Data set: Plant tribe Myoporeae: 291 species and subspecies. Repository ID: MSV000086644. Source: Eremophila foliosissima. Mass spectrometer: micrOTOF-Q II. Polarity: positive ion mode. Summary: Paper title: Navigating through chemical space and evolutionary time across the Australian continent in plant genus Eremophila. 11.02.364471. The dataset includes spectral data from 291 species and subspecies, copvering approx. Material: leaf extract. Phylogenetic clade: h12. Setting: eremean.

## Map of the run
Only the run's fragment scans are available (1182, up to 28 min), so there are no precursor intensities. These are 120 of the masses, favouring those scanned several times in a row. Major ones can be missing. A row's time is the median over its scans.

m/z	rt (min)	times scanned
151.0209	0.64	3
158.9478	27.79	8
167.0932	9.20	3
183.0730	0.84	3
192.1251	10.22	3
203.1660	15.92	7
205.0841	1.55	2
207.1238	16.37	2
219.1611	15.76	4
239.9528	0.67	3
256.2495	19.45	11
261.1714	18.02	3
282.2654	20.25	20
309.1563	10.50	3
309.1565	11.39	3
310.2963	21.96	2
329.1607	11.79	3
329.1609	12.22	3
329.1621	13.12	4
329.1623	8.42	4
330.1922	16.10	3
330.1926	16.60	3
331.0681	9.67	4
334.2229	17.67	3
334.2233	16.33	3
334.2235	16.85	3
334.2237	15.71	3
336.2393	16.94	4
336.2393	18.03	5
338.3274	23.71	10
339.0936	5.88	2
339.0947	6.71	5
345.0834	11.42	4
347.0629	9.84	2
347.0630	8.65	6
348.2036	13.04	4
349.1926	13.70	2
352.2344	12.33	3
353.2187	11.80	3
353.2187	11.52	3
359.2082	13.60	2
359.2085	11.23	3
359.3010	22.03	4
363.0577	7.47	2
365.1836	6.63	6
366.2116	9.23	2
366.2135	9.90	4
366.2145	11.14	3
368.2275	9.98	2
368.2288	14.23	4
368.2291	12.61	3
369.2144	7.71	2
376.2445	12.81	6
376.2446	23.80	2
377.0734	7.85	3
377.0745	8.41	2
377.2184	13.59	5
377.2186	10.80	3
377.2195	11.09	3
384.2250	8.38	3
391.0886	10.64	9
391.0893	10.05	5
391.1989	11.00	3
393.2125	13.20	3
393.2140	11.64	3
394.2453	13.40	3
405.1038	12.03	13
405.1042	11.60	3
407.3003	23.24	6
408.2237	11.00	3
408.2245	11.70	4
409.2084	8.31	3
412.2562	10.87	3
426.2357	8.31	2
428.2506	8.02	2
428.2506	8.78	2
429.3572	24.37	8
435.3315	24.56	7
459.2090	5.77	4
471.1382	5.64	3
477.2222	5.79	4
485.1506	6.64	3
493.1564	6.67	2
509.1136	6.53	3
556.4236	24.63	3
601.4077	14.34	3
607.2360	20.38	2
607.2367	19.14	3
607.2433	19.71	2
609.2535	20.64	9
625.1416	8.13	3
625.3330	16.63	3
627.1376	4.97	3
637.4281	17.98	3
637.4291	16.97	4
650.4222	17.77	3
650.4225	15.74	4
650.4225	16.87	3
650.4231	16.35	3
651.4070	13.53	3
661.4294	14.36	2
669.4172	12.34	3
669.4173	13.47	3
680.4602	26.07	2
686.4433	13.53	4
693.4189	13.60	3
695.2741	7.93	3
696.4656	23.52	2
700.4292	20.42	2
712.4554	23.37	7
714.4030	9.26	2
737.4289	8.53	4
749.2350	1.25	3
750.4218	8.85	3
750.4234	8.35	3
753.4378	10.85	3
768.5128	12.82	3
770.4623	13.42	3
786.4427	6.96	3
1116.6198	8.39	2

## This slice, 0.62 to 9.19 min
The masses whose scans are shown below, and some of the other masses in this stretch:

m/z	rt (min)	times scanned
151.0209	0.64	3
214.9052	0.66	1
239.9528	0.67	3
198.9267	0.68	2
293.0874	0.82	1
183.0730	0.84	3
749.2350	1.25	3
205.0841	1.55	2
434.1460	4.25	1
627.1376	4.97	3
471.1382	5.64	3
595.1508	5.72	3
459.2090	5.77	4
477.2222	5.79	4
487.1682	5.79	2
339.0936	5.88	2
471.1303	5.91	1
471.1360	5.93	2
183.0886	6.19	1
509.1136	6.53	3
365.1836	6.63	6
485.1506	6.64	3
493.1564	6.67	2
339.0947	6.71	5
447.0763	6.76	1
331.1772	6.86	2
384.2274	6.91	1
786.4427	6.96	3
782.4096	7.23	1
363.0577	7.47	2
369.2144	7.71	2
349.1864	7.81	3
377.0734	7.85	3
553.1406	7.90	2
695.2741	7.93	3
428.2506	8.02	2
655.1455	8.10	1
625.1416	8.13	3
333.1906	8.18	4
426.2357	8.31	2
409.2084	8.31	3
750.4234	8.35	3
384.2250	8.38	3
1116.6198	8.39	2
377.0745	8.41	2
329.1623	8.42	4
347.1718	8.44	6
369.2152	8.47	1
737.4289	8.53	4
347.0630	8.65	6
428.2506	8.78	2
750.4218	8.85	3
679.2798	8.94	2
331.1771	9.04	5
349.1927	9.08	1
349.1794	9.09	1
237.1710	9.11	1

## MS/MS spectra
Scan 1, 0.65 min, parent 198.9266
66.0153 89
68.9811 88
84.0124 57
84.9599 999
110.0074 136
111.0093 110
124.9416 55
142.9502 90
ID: Reads as inorganic or metal-containing ion. A better scan would help confirm this. Confidence 0.70.

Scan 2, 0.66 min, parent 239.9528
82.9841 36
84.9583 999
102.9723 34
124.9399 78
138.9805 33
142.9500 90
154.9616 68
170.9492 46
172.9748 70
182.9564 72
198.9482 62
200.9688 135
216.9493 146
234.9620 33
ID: Reads as inorganic or metal-containing ion. Confidence 0.80.

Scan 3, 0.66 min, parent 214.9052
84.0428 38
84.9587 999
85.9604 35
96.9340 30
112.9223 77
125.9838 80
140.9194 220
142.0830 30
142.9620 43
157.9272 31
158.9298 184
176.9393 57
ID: Reads as inorganic or metal-containing ion. Confidence 0.80.

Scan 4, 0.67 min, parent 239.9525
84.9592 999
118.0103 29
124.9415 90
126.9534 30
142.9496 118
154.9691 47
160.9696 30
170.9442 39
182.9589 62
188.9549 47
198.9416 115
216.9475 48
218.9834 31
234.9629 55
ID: Reads as inorganic or metal-containing ion. Confidence 0.80.

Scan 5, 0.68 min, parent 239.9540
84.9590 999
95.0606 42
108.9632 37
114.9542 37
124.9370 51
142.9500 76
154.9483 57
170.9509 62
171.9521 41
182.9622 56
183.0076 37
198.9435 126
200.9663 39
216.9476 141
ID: Reads as inorganic or metal-containing ion. Confidence 0.80.

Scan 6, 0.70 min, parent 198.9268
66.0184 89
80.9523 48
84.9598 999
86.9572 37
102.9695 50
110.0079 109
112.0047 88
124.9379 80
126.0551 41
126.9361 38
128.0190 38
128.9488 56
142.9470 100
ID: Reads as inorganic or metal-containing ion. Confidence 0.80.

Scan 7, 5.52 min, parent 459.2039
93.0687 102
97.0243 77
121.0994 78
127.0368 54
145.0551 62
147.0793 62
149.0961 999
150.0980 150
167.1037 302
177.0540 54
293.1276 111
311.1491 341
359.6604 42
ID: Ion formula probably C21H32NO10+. What was isolated is the M+1 isotope of that ion. Confidence 0.61.

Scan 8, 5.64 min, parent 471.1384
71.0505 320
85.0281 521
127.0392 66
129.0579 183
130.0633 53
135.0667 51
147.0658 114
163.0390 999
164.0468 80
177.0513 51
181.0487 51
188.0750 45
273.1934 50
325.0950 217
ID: Reads as metal adduct ion. Confidence 0.58.

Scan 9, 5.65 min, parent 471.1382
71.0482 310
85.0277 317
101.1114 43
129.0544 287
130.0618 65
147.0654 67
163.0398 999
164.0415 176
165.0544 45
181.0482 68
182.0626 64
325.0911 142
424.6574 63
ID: Reads as metal adduct ion. Confidence 0.58.

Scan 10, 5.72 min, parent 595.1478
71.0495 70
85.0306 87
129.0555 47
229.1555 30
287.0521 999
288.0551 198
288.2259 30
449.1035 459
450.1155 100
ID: Likely formula C30H26O13 ([M+H]+, ion C30H27O13+). Confidence 0.73. Class: Flavonoids.
Peak assignments:
- m/z 71.0495 C4H7O+
- m/z 129.0555 C6H9O3+
Possible structures for C30H26O13 [M+H]+ (probability):
- Tiliroside, O=C(C=Cc1ccc(O)cc1)OCC1OC(Oc2c(-c3ccc(O)cc3)oc3cc(O)cc(O)c3c2=O)C(O)C(O)C1O (10%)
- buddlenoid A, O=C(C=Cc1ccc(O)cc1)OCC1OC(Oc2cc(O)c3c(=O)c(O)c(-c4ccc(O)cc4)oc3c2)C(O)C(O)C1O (5%)
- O=C(C=Cc1ccc(O)cc1)OCC1OC(Oc2cc3c(O)cc(=O)cc-3oc2-c2ccc(O)c(O)c2)C(O)C(O)C1O (4%)
- 7-O-(4-Hydroxycinnamoyl) astragalin, O=C(C=Cc1ccc(O)cc1)Oc1cc(O)c2c(=O)c(OC3OC(CO)C(O)C(O)C3O)c(-c3ccc(O)cc3)oc2c1 (3%)
- other (78%)

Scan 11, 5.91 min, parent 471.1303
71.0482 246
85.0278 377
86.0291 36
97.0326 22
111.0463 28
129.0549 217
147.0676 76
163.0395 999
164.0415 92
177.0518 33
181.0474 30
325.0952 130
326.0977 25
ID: Reads as metal adduct ion. Confidence 0.58.

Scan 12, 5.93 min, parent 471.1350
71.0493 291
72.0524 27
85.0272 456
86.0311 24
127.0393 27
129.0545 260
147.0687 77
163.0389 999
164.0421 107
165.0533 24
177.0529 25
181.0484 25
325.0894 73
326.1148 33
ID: Reads as metal adduct ion. Confidence 0.58.

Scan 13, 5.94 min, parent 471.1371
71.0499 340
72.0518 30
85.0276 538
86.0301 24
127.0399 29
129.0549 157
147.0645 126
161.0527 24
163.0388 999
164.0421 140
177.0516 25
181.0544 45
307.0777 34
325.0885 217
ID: Reads as metal adduct ion. Confidence 0.58.

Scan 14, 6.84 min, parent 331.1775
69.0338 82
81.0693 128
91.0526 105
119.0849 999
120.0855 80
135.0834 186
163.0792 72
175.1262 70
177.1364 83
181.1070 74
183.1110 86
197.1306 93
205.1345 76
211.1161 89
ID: Ion formula probably C16H27O7+. Confidence 0.58.
Peak assignments:
- m/z 69.0338 C4H5O+
- m/z 81.0693 C6H9+
- m/z 91.0526 C7H7+
- m/z 119.0849 C9H11+
- m/z 181.1070 C7H17O5+
- m/z 197.1306 C15H17+
- m/z 211.1161 C8H19O6+

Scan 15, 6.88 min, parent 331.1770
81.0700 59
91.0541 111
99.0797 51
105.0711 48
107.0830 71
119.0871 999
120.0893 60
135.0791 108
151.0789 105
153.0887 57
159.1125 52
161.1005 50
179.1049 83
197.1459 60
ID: Ion formula probably C16H27O7+. Confidence 0.63.
Peak assignments:
- m/z 81.0700 C6H9+
- m/z 91.0541 C7H7+
- m/z 99.0797 C6H11O+
- m/z 105.0711 C8H9+
- m/z 119.0871 C9H11+
- m/z 179.1049 C11H15O2+

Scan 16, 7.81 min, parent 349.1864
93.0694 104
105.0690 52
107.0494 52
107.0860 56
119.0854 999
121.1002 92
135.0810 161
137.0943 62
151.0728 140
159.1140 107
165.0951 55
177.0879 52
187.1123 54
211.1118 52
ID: Ion formula probably C16H29O8+. The call may need more than this one scan. Confidence 0.61.
Peak assignments:
- m/z 93.0694 C7H9+
- m/z 105.0690 C8H9+
- m/z 107.0494 C7H7O+
- m/z 107.0860 C8H11+
- m/z 119.0854 C9H11+
- m/z 137.0943 C9H13O+
- m/z 187.1123 C13H15O+

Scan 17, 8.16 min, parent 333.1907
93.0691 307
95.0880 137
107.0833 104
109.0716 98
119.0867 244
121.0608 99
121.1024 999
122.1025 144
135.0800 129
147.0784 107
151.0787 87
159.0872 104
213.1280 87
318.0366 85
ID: Ion formula probably C16H29O7+. Confidence 0.89.
Peak assignments:
- m/z 93.0691 C7H9+
- m/z 119.0867 C9H11+
- m/z 147.0784 C10H11O+
- m/z 213.1280 C15H17O+

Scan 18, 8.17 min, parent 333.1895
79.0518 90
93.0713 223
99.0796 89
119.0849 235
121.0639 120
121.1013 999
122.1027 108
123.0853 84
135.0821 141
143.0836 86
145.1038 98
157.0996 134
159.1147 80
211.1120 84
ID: Ion formula probably C16H29O7+. Confidence 0.51.
Peak assignments:
- m/z 93.0713 C7H9+
- m/z 99.0796 C6H11O+
- m/z 119.0849 C9H11+
- m/z 121.0639 C8H9O+
- m/z 143.0836 C11H11+
- m/z 157.0996 C12H13+

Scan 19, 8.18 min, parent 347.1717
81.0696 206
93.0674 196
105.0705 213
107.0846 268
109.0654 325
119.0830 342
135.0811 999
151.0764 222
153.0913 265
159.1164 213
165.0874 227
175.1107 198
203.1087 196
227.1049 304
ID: Ion formula probably C16H27O8+. Confidence 0.58.
Peak assignments:
- m/z 81.0696 C6H9+
- m/z 105.0705 C8H9+
- m/z 107.0846 C8H11+
- m/z 109.0654 C7H9O+
- m/z 151.0764 C9H11O2+
- m/z 153.0913 C9H13O2+
- m/z 159.1164 C12H15+
- m/z 175.1107 C12H15O+
- m/z 203.1087 C13H15O2+
- m/z 227.1049 C15H15O2+

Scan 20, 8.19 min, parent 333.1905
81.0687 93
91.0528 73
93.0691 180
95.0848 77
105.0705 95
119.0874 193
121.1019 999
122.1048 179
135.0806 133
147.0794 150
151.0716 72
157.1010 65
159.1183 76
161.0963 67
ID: Ion formula probably C16H29O7+. Confidence 0.84.
Peak assignments:
- m/z 81.0687 C6H9+
- m/z 91.0528 C7H7+
- m/z 93.0691 C7H9+
- m/z 95.0848 C7H11+
- m/z 105.0705 C8H9+
- m/z 147.0794 C10H11O+
- m/z 157.1010 C12H13+
- m/z 159.1183 C12H15+
- m/z 161.0963 C11H13O+

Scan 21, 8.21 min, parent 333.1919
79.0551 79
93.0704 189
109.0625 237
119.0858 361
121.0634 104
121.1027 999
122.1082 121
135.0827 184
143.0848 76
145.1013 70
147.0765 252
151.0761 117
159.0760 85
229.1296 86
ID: Ion formula probably C16H29O7+. Confidence 0.63.
Peak assignments:
- m/z 79.0551 C6H7+
- m/z 93.0704 C7H9+
- m/z 119.0858 C9H11+
- m/z 121.0634 C8H9O+
- m/z 143.0848 C11H11+
- m/z 151.0761 C9H11O2+

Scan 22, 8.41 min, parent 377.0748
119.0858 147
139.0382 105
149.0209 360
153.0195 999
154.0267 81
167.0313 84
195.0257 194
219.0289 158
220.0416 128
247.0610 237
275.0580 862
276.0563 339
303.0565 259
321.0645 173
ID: Reads as metal adduct ion. A better scan would help confirm this. Confidence 0.63.

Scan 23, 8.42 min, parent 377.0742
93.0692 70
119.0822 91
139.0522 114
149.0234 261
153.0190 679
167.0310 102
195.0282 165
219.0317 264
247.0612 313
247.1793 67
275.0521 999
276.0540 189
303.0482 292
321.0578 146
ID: Reads as metal adduct ion. A better scan would help confirm this. Confidence 0.67.

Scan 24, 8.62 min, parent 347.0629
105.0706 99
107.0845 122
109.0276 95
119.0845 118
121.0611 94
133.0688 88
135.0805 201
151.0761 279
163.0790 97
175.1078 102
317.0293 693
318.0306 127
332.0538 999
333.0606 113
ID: Reads as metal adduct ion. A better scan would help confirm this. Confidence 0.56.

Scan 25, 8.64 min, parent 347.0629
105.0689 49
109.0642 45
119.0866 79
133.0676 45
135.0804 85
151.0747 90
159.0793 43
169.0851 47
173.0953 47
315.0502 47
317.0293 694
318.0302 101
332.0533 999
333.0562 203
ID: Reads as metal adduct ion. A better scan would help confirm this. Confidence 0.51.

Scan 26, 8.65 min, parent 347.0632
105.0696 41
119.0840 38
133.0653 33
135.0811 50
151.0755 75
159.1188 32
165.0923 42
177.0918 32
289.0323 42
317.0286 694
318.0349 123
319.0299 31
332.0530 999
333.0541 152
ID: Reads as metal adduct ion. A better scan would help confirm this. Confidence 0.52.

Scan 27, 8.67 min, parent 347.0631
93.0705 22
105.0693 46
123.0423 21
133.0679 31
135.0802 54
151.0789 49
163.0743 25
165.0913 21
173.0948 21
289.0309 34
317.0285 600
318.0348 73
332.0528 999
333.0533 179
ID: Reads as metal adduct ion. A better scan would help confirm this. Confidence 0.53.

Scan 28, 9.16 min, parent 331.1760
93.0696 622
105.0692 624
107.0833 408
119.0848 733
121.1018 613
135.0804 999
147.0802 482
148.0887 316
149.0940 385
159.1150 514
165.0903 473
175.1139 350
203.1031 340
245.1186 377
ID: Ion formula probably C16H27O7+. The call may need more than this one scan. Confidence 0.54.
Peak assignments:
- m/z 93.0696 C7H9+
- m/z 105.0692 C8H9+
- m/z 119.0848 C9H11+
- m/z 147.0802 C10H11O+
- m/z 149.0940 C10H13O+
- m/z 159.1150 C12H15+
- m/z 165.0903 C10H13O2+
- m/z 245.1186 C15H17O3+

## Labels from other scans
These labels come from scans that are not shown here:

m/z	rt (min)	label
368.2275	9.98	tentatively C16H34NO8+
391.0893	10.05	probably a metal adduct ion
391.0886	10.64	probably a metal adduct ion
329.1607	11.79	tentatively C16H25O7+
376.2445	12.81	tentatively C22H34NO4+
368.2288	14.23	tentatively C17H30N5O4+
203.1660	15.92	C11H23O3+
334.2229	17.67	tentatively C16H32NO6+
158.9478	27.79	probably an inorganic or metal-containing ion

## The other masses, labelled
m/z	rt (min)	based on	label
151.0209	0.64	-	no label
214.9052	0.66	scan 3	probably an inorganic or metal-containing ion
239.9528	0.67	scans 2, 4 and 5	probably an inorganic or metal-containing ion
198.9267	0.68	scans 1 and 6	probably an inorganic or metal-containing ion
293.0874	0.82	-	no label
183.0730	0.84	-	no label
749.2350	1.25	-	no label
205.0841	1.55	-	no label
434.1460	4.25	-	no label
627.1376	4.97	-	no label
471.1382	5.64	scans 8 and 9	probably a metal adduct ion
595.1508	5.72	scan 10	probably C30H26O13 [M+H]+
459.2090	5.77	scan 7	perhaps an isotope peak of C21H32NO10+
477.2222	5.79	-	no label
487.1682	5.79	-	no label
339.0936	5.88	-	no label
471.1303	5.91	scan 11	probably a metal adduct ion
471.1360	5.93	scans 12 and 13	probably a metal adduct ion
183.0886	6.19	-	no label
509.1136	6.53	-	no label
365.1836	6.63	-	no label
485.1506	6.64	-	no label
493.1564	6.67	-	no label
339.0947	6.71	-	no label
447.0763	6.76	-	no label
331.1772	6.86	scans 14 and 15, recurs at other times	tentatively C16H27O7+ (perhaps background, or a peak's tail)
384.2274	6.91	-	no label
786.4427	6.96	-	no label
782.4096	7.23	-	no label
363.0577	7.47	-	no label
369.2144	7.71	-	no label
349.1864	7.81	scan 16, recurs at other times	tentatively C16H29O8+ (perhaps background, or a peak's tail)
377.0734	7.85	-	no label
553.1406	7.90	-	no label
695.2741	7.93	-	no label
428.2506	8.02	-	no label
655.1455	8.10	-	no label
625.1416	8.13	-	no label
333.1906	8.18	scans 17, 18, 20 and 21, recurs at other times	tentatively C16H29O7+ (perhaps background, or a peak's tail)
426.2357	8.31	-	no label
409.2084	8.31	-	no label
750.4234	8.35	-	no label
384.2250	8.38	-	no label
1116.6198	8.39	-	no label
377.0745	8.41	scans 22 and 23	probably a metal adduct ion
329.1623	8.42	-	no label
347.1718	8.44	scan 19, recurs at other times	tentatively C16H27O8+ (perhaps background, or a peak's tail)
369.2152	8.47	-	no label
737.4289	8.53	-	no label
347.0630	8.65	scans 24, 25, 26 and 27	probably a metal adduct ion
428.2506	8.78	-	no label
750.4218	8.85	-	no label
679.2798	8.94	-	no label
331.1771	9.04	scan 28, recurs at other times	tentatively C16H27O7+ (perhaps background, or a peak's tail)
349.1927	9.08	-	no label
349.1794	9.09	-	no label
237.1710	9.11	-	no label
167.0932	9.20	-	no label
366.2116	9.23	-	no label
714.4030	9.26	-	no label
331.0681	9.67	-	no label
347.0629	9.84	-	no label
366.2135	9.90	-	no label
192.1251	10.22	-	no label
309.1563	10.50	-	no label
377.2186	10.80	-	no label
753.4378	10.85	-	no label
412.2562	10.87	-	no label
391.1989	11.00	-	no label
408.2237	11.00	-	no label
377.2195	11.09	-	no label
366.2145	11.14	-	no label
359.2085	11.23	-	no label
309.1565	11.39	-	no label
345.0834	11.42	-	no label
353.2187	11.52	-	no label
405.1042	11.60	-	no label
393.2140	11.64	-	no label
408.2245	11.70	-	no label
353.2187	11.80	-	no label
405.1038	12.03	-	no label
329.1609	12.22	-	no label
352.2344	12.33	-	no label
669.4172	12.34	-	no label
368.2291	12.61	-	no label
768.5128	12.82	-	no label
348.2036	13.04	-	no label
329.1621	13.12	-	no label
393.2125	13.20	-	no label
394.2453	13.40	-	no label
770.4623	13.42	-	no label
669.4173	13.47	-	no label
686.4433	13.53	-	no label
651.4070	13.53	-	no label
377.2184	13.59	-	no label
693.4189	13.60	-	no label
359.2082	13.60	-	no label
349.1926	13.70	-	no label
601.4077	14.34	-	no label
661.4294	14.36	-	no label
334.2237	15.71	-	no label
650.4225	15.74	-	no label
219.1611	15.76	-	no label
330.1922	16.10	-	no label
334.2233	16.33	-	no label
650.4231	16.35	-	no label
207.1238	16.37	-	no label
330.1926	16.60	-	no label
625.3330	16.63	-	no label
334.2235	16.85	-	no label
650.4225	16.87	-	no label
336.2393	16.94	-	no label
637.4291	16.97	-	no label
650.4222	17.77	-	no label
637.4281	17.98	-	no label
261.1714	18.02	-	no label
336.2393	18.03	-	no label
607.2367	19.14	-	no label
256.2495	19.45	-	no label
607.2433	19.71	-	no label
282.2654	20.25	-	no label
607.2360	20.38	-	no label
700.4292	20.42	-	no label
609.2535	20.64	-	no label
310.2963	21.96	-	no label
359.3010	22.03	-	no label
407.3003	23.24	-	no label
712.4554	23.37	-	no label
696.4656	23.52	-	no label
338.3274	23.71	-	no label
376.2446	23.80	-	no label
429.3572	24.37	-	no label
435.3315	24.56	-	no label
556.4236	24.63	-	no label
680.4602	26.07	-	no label